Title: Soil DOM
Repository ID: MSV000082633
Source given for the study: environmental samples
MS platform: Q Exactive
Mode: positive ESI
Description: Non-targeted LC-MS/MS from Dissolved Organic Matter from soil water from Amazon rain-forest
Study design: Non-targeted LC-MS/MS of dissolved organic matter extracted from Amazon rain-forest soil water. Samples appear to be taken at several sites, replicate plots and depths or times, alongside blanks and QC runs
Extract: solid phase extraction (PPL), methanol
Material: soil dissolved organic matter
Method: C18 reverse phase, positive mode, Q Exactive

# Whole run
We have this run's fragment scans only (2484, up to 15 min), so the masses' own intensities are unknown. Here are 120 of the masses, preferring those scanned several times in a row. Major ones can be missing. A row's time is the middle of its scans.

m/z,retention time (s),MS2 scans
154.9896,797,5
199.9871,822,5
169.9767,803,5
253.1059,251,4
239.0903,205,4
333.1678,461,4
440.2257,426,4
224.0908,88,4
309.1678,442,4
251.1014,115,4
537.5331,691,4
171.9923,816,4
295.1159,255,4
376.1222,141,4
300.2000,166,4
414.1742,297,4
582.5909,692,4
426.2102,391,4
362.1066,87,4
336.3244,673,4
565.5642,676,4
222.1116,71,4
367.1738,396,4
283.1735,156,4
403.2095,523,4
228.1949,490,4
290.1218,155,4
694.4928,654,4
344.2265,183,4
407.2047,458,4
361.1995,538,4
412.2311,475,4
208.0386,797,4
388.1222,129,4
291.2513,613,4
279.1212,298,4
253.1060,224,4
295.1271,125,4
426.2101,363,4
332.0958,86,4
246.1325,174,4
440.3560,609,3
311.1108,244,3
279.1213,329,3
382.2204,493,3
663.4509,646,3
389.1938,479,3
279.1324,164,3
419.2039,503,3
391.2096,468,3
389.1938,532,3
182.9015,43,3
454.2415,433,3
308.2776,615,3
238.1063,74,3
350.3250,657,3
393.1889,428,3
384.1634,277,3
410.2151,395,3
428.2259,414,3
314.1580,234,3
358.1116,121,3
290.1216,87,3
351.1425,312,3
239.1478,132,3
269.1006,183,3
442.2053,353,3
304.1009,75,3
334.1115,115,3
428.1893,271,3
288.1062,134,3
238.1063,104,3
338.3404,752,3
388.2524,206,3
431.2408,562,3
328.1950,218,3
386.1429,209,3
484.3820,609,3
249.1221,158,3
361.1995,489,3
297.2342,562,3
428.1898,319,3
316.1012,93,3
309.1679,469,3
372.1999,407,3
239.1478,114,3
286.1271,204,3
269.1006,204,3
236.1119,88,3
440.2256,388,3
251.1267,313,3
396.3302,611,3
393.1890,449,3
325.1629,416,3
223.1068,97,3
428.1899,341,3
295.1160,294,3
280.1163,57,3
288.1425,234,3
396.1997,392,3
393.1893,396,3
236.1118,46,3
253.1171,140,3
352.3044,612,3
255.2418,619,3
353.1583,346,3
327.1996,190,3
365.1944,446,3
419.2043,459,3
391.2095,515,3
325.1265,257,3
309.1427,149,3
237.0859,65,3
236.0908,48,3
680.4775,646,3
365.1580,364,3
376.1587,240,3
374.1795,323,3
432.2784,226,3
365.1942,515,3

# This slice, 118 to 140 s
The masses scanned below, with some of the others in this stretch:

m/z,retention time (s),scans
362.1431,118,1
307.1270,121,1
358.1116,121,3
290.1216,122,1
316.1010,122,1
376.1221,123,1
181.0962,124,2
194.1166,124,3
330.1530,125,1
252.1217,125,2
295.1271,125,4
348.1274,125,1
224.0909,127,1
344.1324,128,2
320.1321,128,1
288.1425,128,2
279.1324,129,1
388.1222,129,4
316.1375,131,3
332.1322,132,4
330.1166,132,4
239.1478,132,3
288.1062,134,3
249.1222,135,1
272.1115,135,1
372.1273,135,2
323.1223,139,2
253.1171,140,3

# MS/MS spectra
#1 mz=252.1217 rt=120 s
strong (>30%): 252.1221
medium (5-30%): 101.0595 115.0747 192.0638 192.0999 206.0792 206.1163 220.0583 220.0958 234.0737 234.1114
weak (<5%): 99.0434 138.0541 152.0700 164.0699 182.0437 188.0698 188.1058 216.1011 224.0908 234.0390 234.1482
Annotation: Likely formula C13H17NO4 ([M+H]+, ion C13H18NO4+).
Peaks:
- 99.0434: C5H7O2+
- 101.0595: C5H9O2+
- 115.0747: C6H11O2+
- 138.0541: C7H8NO2+
- 152.0700: C8H10NO2+
- 164.0699: C9H10NO2+ loss of C4H8O2
- 182.0437: C8H8NO4+ loss of C5H10
- 188.0698: C11H10NO2+
- 188.1058: C12H14NO+ loss of CH2O2 + H2O
- 192.0638: C10H10NO3+ loss of C3H8O
- 206.1163: C12H16NO2+ loss of CH2O2
- 216.1011: C13H14NO2+ loss of 2 H2O
- 220.0958: C12H14NO3+ loss of CH4O
- 224.0908: C11H14NO4+ loss of C2H4
- 234.1114: C13H16NO3+ loss of H2O
- 252.1221: C13H18NO4+ (precursor)

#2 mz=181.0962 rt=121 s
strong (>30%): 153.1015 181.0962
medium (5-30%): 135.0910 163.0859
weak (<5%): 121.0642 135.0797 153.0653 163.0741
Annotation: Ion formula C9H13N2O2+; adduct and structure open.
Peaks:
- 135.0910: C8H11N2+ loss of CH2O2
- 153.0653: C7H9N2O2+ loss of C2H4
- 153.1015: C8H13N2O+ loss of CO
- 163.0859: C9H11N2O+ loss of H2O
- 181.0962: C9H13N2O2+ (precursor)

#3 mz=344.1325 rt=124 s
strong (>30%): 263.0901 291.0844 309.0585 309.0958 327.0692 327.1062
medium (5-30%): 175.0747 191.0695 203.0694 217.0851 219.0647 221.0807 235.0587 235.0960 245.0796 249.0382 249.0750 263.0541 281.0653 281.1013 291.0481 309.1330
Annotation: Likely formula C15H18O8 ([M+NH4]+, ion C15H22NO8+). A better scan would help confirm this.
Peaks:
- 175.0747: C11H11O2+
- 191.0695: C11H11O3+
- 203.0694: C12H11O3+
- 217.0851: C13H13O3+
- 219.0647: C12H11O4+
- 221.0807: C12H13O4+
- 235.0587: C12H11O5+
- 235.0960: C13H15O4+
- 245.0796: C14H13O4+
- 249.0382: C12H9O6+
- 249.0750: C13H13O5+
- 263.0541: C13H11O6+
- 263.0901: C14H15O5+
- 281.0653: C13H13O7+
- 281.1013: C14H17O6+ loss of CH5NO2
- 291.0844: C15H15O6+ loss of 2 H2O + NH3
- 309.0958: C15H17O7+ loss of H2O + NH3
- 327.1062: C15H19O8+ loss of NH3

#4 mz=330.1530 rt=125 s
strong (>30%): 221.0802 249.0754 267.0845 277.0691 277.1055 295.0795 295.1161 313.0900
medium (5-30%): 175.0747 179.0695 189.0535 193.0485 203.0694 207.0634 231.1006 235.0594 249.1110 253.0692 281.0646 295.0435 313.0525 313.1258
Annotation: Ion formula C15H24NO7+; adduct and structure open. A better scan would help confirm this.

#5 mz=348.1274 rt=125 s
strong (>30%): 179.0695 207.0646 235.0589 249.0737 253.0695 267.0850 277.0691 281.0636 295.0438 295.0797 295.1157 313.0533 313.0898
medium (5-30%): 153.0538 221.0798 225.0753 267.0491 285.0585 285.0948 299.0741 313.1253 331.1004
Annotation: Likely formula C14H18O9 ([M+NH4]+, ion C14H22NO9+). A better scan would help confirm this.
Peaks:
- 153.0538: C8H9O3+
- 179.0695: C10H11O3+
- 207.0646: C11H11O4+
- 221.0798: C12H13O4+
- 225.0753: C11H13O5+
- 235.0589: C12H11O5+
- 249.0737: C13H13O5+
- 253.0695: C12H13O6+
- 267.0491: C12H11O7+
- 267.0850: C13H15O6+
- 277.0691: C14H13O6+
- 281.0636: C13H13O7+
- 285.0585: C12H13O8+
- 285.0948: C13H17O7+ loss of CH5NO2
- 295.0797: C14H15O7+ loss of 2 H2O + NH3
- 299.0741: C13H15O8+
- 313.0898: C14H17O8+ loss of H2O + NH3
- 331.1004: C14H19O9+ loss of NH3

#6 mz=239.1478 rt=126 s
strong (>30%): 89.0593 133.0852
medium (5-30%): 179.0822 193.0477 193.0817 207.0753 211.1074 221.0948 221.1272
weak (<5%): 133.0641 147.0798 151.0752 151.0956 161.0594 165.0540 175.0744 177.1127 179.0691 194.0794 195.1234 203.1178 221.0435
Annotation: [M+H]+ of C10H22O6; a weak lead is pentaethylene glycol, OCCOCCOCCOCCOCCO or something close to it. Class: Organooxygen compounds.
Structure candidates for C10H22O6 [M+H]+, most likely first:
- pentaethylene glycol, OCCOCCOCCOCCOCCO: 0.43
- not listed: 0.57
Peaks:
- 89.0593: C4H9O2+
- 133.0852: C6H13O3+
- 151.0956: C6H15O4+ loss of C4H8O2

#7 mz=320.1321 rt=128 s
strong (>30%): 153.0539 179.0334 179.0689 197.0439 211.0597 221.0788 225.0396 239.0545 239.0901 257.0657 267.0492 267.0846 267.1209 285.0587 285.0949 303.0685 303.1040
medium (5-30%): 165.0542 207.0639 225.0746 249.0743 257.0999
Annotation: Best ion formula, uncertain: C13H22NO8+. A better scan would help confirm this.
Peaks:
- 153.0539: C8H9O3+
- 165.0542: C9H9O3+
- 179.0689: C10H11O3+
- 207.0639: C11H11O4+
- 211.0597: C10H11O5+
- 225.0746: C11H13O5+
- 239.0545: C11H11O6+
- 239.0901: C12H15O5+
- 249.0743: C13H13O5+
- 267.0846: C13H15O6+ loss of 2 H2O + NH3
- 285.0949: C13H17O7+ loss of H2O + NH3

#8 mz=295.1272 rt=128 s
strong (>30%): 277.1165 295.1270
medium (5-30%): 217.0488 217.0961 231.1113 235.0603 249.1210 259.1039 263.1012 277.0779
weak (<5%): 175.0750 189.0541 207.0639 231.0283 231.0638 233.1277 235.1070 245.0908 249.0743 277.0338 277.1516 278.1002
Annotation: Likely formula C14H18N2O5 ([M+H]+, ion C14H19N2O5+).
Structure candidates for C14H18N2O5 [M+H]+, most likely first:
- Aspartame, COC(=O)C(Cc1ccccc1)NC(=O)C(N)CC(=O)O: 0.16
- Glutamylphenylalanine, NC(CCC(=O)NC(Cc1ccccc1)C(=O)O)C(=O)O: 0.04
- not listed: 0.80
Peaks:
- 175.0750: C11H11O2+
- 189.0541: C11H9O3+
- 207.0639: C11H11O4+ loss of C3H8N2O
- 217.0488: C12H9O4+
- 217.0961: C12H13N2O2+ loss of C2H6O3
- 231.0638: C13H11O4+
- 231.1113: C13H15N2O2+ loss of CH2O2 + H2O
- 233.1277: C13H17N2O2+ loss of CH2O3
- 235.1070: C12H15N2O3+ loss of C2H4O2
- 245.0908: C13H13N2O3+
- 249.0743: C13H13O5+ loss of CH6N2
- 263.1012: C13H15N2O4+ loss of CH4O
- 277.1165: C14H17N2O4+ loss of H2O
- 295.1270: C14H19N2O5+ (precursor)

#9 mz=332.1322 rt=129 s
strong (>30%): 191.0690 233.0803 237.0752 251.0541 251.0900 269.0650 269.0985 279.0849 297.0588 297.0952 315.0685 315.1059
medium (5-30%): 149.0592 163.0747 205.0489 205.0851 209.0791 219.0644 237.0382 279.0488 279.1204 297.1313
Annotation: Likely formula C14H18O8 ([M+NH4]+, ion C14H22NO8+).
Peaks:
- 149.0592: C9H9O2+
- 163.0747: C10H11O2+
- 191.0690: C11H11O3+
- 205.0489: C11H9O4+
- 205.0851: C12H13O3+
- 209.0791: C11H13O4+
- 219.0644: C12H11O4+
- 233.0803: C13H13O4+
- 237.0382: C11H9O6+
- 237.0752: C12H13O5+
- 251.0541: C12H11O6+
- 251.0900: C13H15O5+
- 269.0650: C12H13O7+
- 279.0849: C14H15O6+ loss of 2 H2O + NH3
- 297.0952: C14H17O7+ loss of H2O + NH3
- 315.1059: C14H19O8+ loss of NH3

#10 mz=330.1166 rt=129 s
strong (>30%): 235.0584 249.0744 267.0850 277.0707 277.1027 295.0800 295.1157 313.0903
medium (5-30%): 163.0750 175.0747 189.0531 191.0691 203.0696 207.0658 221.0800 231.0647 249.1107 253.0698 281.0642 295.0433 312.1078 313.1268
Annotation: Likely formula C14H16O8 ([M+NH4]+, ion C14H20NO8+).
Peaks:
- 163.0750: C10H11O2+
- 175.0747: C11H11O2+
- 189.0531: C11H9O3+
- 191.0691: C11H11O3+
- 203.0696: C12H11O3+
- 221.0800: C12H13O4+
- 231.0647: C13H11O4+
- 235.0584: C12H11O5+
- 249.0744: C13H13O5+
- 253.0698: C12H13O6+ loss of C2H7NO2
- 267.0850: C13H15O6+ loss of CH5NO2
- 281.0642: C13H13O7+
- 295.0800: C14H15O7+ loss of H2O + NH3
- 313.0903: C14H17O8+ loss of NH3

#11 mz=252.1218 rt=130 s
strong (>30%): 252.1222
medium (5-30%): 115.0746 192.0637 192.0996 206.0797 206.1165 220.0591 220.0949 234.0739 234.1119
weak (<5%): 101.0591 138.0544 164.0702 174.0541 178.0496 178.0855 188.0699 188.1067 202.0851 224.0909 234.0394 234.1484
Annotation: Likely formula C13H17NO4 ([M+H]+, ion C13H18NO4+).
Peaks:
- 101.0591: C5H9O2+
- 115.0746: C6H11O2+
- 138.0544: C7H8NO2+
- 164.0702: C9H10NO2+ loss of C4H8O2
- 174.0541: C10H8NO2+
- 178.0496: C9H8NO3+ loss of C4H10O
- 178.0855: C10H12NO2+ loss of C3H6O2
- 188.0699: C11H10NO2+
- 188.1067: C12H14NO+ loss of CH2O2 + H2O
- 202.0851: C12H12NO2+
- 206.0797: C11H12NO3+ loss of C2H6O
- 206.1165: C12H16NO2+ loss of CH2O2
- 224.0909: C11H14NO4+ loss of C2H4
- 234.1119: C13H16NO3+ loss of H2O
- 252.1222: C13H18NO4+ (precursor)

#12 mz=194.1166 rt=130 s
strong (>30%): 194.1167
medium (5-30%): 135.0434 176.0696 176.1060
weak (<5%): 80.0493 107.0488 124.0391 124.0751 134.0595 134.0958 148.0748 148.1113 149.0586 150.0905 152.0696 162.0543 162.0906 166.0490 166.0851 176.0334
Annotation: Likely formula C11H15NO2 ([M+H]+, ion C11H16NO2+).
Structure candidates for C11H15NO2 [M+H]+, most likely first:
- 2-phenyl-2-(propylamino)acetic acid, CCCNC(C(=O)O)c1ccccc1: 0.13
- 2-phenyl-2-(trimethylazaniumyl)acetate, C[N+](C)(C)C(C(=O)[O-])c1ccccc1: 0.07
- not listed: 0.80
Peaks:
- 80.0493: C5H6N+
- 107.0488: C7H7O+ loss of C4H9NO
- 124.0391: C6H6NO2+ loss of C5H10
- 124.0751: C7H10NO+ loss of C4H6O
- 134.0595: C8H8NO+ loss of C3H8O
- 134.0958: C9H12N+ loss of C2H4O2
- 135.0434: C8H7O2+ loss of C3H9N
- 148.0748: C9H10NO+ loss of C2H6O
- 148.1113: C10H14N+ loss of CH2O2
- 149.0586: C9H9O2+ loss of C2H7N
- 150.0905: C9H12NO+ loss of C2H4O
- 152.0696: C8H10NO2+ loss of C3H6
- 162.0906: C10H12NO+ loss of CH4O
- 166.0851: C9H12NO2+ loss of C2H4
- 176.1060: C11H14NO+ loss of H2O
- 194.1167: C11H16NO2+ (precursor)

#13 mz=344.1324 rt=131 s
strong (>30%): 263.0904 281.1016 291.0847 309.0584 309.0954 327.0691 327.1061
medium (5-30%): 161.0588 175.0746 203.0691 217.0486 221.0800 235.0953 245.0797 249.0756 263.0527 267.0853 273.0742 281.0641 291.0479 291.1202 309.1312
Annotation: Likely formula C15H18O8 ([M+NH4]+, ion C15H22NO8+). A better scan would help confirm this.
Peaks:
- 161.0588: C10H9O2+
- 175.0746: C11H11O2+
- 203.0691: C12H11O3+
- 217.0486: C12H9O4+
- 221.0800: C12H13O4+
- 235.0953: C13H15O4+
- 245.0797: C14H13O4+
- 249.0756: C13H13O5+
- 263.0904: C14H15O5+
- 267.0853: C13H15O6+ loss of C2H7NO2
- 273.0742: C15H13O5+
- 281.0641: C13H13O7+
- 281.1016: C14H17O6+ loss of CH5NO2
- 291.0847: C15H15O6+ loss of 2 H2O + NH3
- 309.0954: C15H17O7+ loss of H2O + NH3
- 327.1061: C15H19O8+ loss of NH3

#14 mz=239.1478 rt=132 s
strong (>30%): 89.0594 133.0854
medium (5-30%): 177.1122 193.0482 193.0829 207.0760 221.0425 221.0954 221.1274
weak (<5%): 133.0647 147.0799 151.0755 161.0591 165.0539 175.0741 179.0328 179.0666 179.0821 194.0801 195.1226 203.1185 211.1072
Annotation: Tentatively pentaethylene glycol, OCCOCCOCCOCCOCCO (C10H22O6, [M+H]+). Class: Organooxygen compounds.
Structure candidates for C10H22O6 [M+H]+, most likely first:
- pentaethylene glycol, OCCOCCOCCOCCOCCO: 0.50
- not listed: 0.50
Peaks:
- 89.0594: C4H9O2+
- 133.0854: C6H13O3+
- 151.0755: C9H11O2+
- 177.1122: C8H17O4+ loss of C2H6O2

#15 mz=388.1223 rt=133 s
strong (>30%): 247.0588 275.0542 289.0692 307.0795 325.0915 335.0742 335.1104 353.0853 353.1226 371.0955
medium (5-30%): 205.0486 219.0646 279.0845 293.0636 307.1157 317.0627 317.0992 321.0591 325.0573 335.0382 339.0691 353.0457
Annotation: Likely formula C16H18O10 ([M+NH4]+, ion C16H22NO10+).
Peaks:
- 205.0486: C11H9O4+
- 219.0646: C12H11O4+
- 247.0588: C13H11O5+
- 275.0542: C14H11O6+
- 279.0845: C14H15O6+
- 289.0692: C15H13O6+
- 293.0636: C14H13O7+
- 307.0795: C15H15O7+
- 321.0591: C15H13O8+
- 325.0915: C15H17O8+ loss of CH5NO2
- 335.0742: C16H15O8+ loss of 2 H2O + NH3
- 339.0691: C15H15O9+
- 353.0853: C16H17O9+ loss of H2O + NH3
- 371.0955: C16H19O10+ loss of NH3

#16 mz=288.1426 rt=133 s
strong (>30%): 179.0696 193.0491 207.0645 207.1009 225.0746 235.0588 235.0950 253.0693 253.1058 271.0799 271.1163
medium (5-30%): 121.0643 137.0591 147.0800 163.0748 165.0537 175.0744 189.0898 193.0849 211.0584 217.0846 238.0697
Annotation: Neutral losses: NH3 to 271.1163, H2O + NH3 to 253.1058. By mass alone: 137.0591 C8H9O2+, 121.0643 C8H9O+. Formula: undetermined. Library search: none.

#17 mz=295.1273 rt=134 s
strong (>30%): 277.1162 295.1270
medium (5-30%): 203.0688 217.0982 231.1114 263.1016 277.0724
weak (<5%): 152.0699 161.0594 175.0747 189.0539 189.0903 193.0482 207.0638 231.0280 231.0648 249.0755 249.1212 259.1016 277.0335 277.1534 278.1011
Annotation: Best ion formula, uncertain: C14H19N2O5+.
Peaks:
- 152.0699: C8H10NO2+
- 161.0594: C10H9O2+
- 175.0747: C11H11O2+
- 189.0539: C11H9O3+
- 189.0903: C12H13O2+
- 193.0482: C10H9O4+
- 203.0688: C12H11O3+ loss of C2H8N2O2
- 207.0638: C11H11O4+ loss of C3H8N2O
- 231.0648: C13H11O4+
- 231.1114: C13H15N2O2+ loss of CH2O2 + H2O
- 249.0755: C13H13O5+ loss of CH6N2
- 263.1016: C13H15N2O4+ loss of CH4O
- 277.1162: C14H17N2O4+ loss of H2O
- 278.1011: C14H16NO5+ loss of NH3
- 295.1270: C14H19N2O5+ (precursor)

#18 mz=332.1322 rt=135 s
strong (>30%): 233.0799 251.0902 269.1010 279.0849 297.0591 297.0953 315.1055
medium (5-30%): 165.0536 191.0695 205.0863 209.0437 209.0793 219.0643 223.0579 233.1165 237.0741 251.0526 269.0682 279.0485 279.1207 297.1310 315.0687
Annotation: Likely formula C14H18O8 ([M+NH4]+, ion C14H22NO8+).
Peaks:
- 165.0536: C9H9O3+
- 191.0695: C11H11O3+
- 209.0793: C11H13O4+
- 219.0643: C12H11O4+
- 233.0799: C13H13O4+
- 237.0741: C12H13O5+
- 251.0902: C13H15O5+
- 269.1010: C13H17O6+ loss of CH5NO2
- 279.0849: C14H15O6+ loss of 2 H2O + NH3
- 297.0953: C14H17O7+ loss of H2O + NH3
- 315.1055: C14H19O8+ loss of NH3

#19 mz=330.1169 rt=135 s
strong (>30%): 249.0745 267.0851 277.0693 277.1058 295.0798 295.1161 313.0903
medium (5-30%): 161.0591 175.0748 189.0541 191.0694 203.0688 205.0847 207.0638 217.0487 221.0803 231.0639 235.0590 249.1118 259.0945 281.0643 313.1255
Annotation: Likely formula C14H16O8 ([M+NH4]+, ion C14H20NO8+).
Peaks:
- 161.0591: C10H9O2+
- 175.0748: C11H11O2+
- 189.0541: C11H9O3+
- 191.0694: C11H11O3+
- 203.0688: C12H11O3+
- 205.0847: C12H13O3+
- 207.0638: C11H11O4+
- 217.0487: C12H9O4+
- 221.0803: C12H13O4+
- 231.0639: C13H11O4+
- 235.0590: C12H11O5+
- 249.0745: C13H13O5+
- 267.0851: C13H15O6+ loss of CH5NO2
- 277.0693: C14H13O6+ loss of 2 H2O + NH3
- 281.0643: C13H13O7+
- 295.0798: C14H15O7+ loss of H2O + NH3
- 313.0903: C14H17O8+ loss of NH3

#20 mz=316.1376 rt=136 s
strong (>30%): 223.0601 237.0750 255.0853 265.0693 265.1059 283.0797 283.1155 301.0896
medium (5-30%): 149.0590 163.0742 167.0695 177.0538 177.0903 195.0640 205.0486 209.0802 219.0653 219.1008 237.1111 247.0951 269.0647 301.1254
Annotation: Likely calcium adduct ion: CaC8H26N3O7+.

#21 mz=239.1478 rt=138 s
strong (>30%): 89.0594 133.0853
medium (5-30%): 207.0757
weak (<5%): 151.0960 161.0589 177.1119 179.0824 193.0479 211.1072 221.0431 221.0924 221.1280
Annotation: Tentatively pentaethylene glycol, OCCOCCOCCOCCOCCO (C10H22O6, [M+H]+). Class: Organooxygen compounds.
Structure candidates for C10H22O6 [M+H]+, most likely first:
- pentaethylene glycol, OCCOCCOCCOCCOCCO: 0.54
- not listed: 0.46
Peaks:
- 89.0594: C4H9O2+
- 133.0853: C6H13O3+

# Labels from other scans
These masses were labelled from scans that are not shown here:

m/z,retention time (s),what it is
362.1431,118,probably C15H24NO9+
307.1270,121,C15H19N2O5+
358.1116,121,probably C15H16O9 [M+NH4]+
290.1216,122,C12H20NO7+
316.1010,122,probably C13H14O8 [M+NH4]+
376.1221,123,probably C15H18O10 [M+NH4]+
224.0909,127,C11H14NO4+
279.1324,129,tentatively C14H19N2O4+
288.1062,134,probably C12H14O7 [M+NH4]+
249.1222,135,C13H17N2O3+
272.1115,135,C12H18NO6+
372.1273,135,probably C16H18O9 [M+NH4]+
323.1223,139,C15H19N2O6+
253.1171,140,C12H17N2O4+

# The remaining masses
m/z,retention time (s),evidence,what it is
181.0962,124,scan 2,C9H13N2O2+
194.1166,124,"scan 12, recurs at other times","probably C11H15NO2 [M+H]+ (perhaps background, or a peak's tail)"
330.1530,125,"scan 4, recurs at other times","probably C15H24NO7+ (perhaps background, or a peak's tail)"
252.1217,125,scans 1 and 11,probably C13H17NO4 [M+H]+
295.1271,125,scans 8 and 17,probably C14H18N2O5 [M+H]+
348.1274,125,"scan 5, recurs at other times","probably C14H18O9 [M+NH4]+ (perhaps background, or a peak's tail)"
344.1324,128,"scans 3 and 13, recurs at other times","probably C15H18O8 [M+NH4]+ (perhaps background, or a peak's tail)"
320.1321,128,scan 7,tentatively C13H22NO8+
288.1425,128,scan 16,unknown
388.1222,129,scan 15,probably C16H18O10 [M+NH4]+
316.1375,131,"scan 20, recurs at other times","probably a calcium adduct ion (perhaps background, or a peak's tail)"
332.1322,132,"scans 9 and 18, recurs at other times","probably C14H18O8 [M+NH4]+ (perhaps background, or a peak's tail)"
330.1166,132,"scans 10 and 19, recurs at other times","probably C14H16O8 [M+NH4]+ (perhaps background, or a peak's tail)"
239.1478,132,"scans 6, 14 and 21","tentatively pentaethylene glycol or an isomer, C10H22O6 [M+H]+, usually a lab contaminant"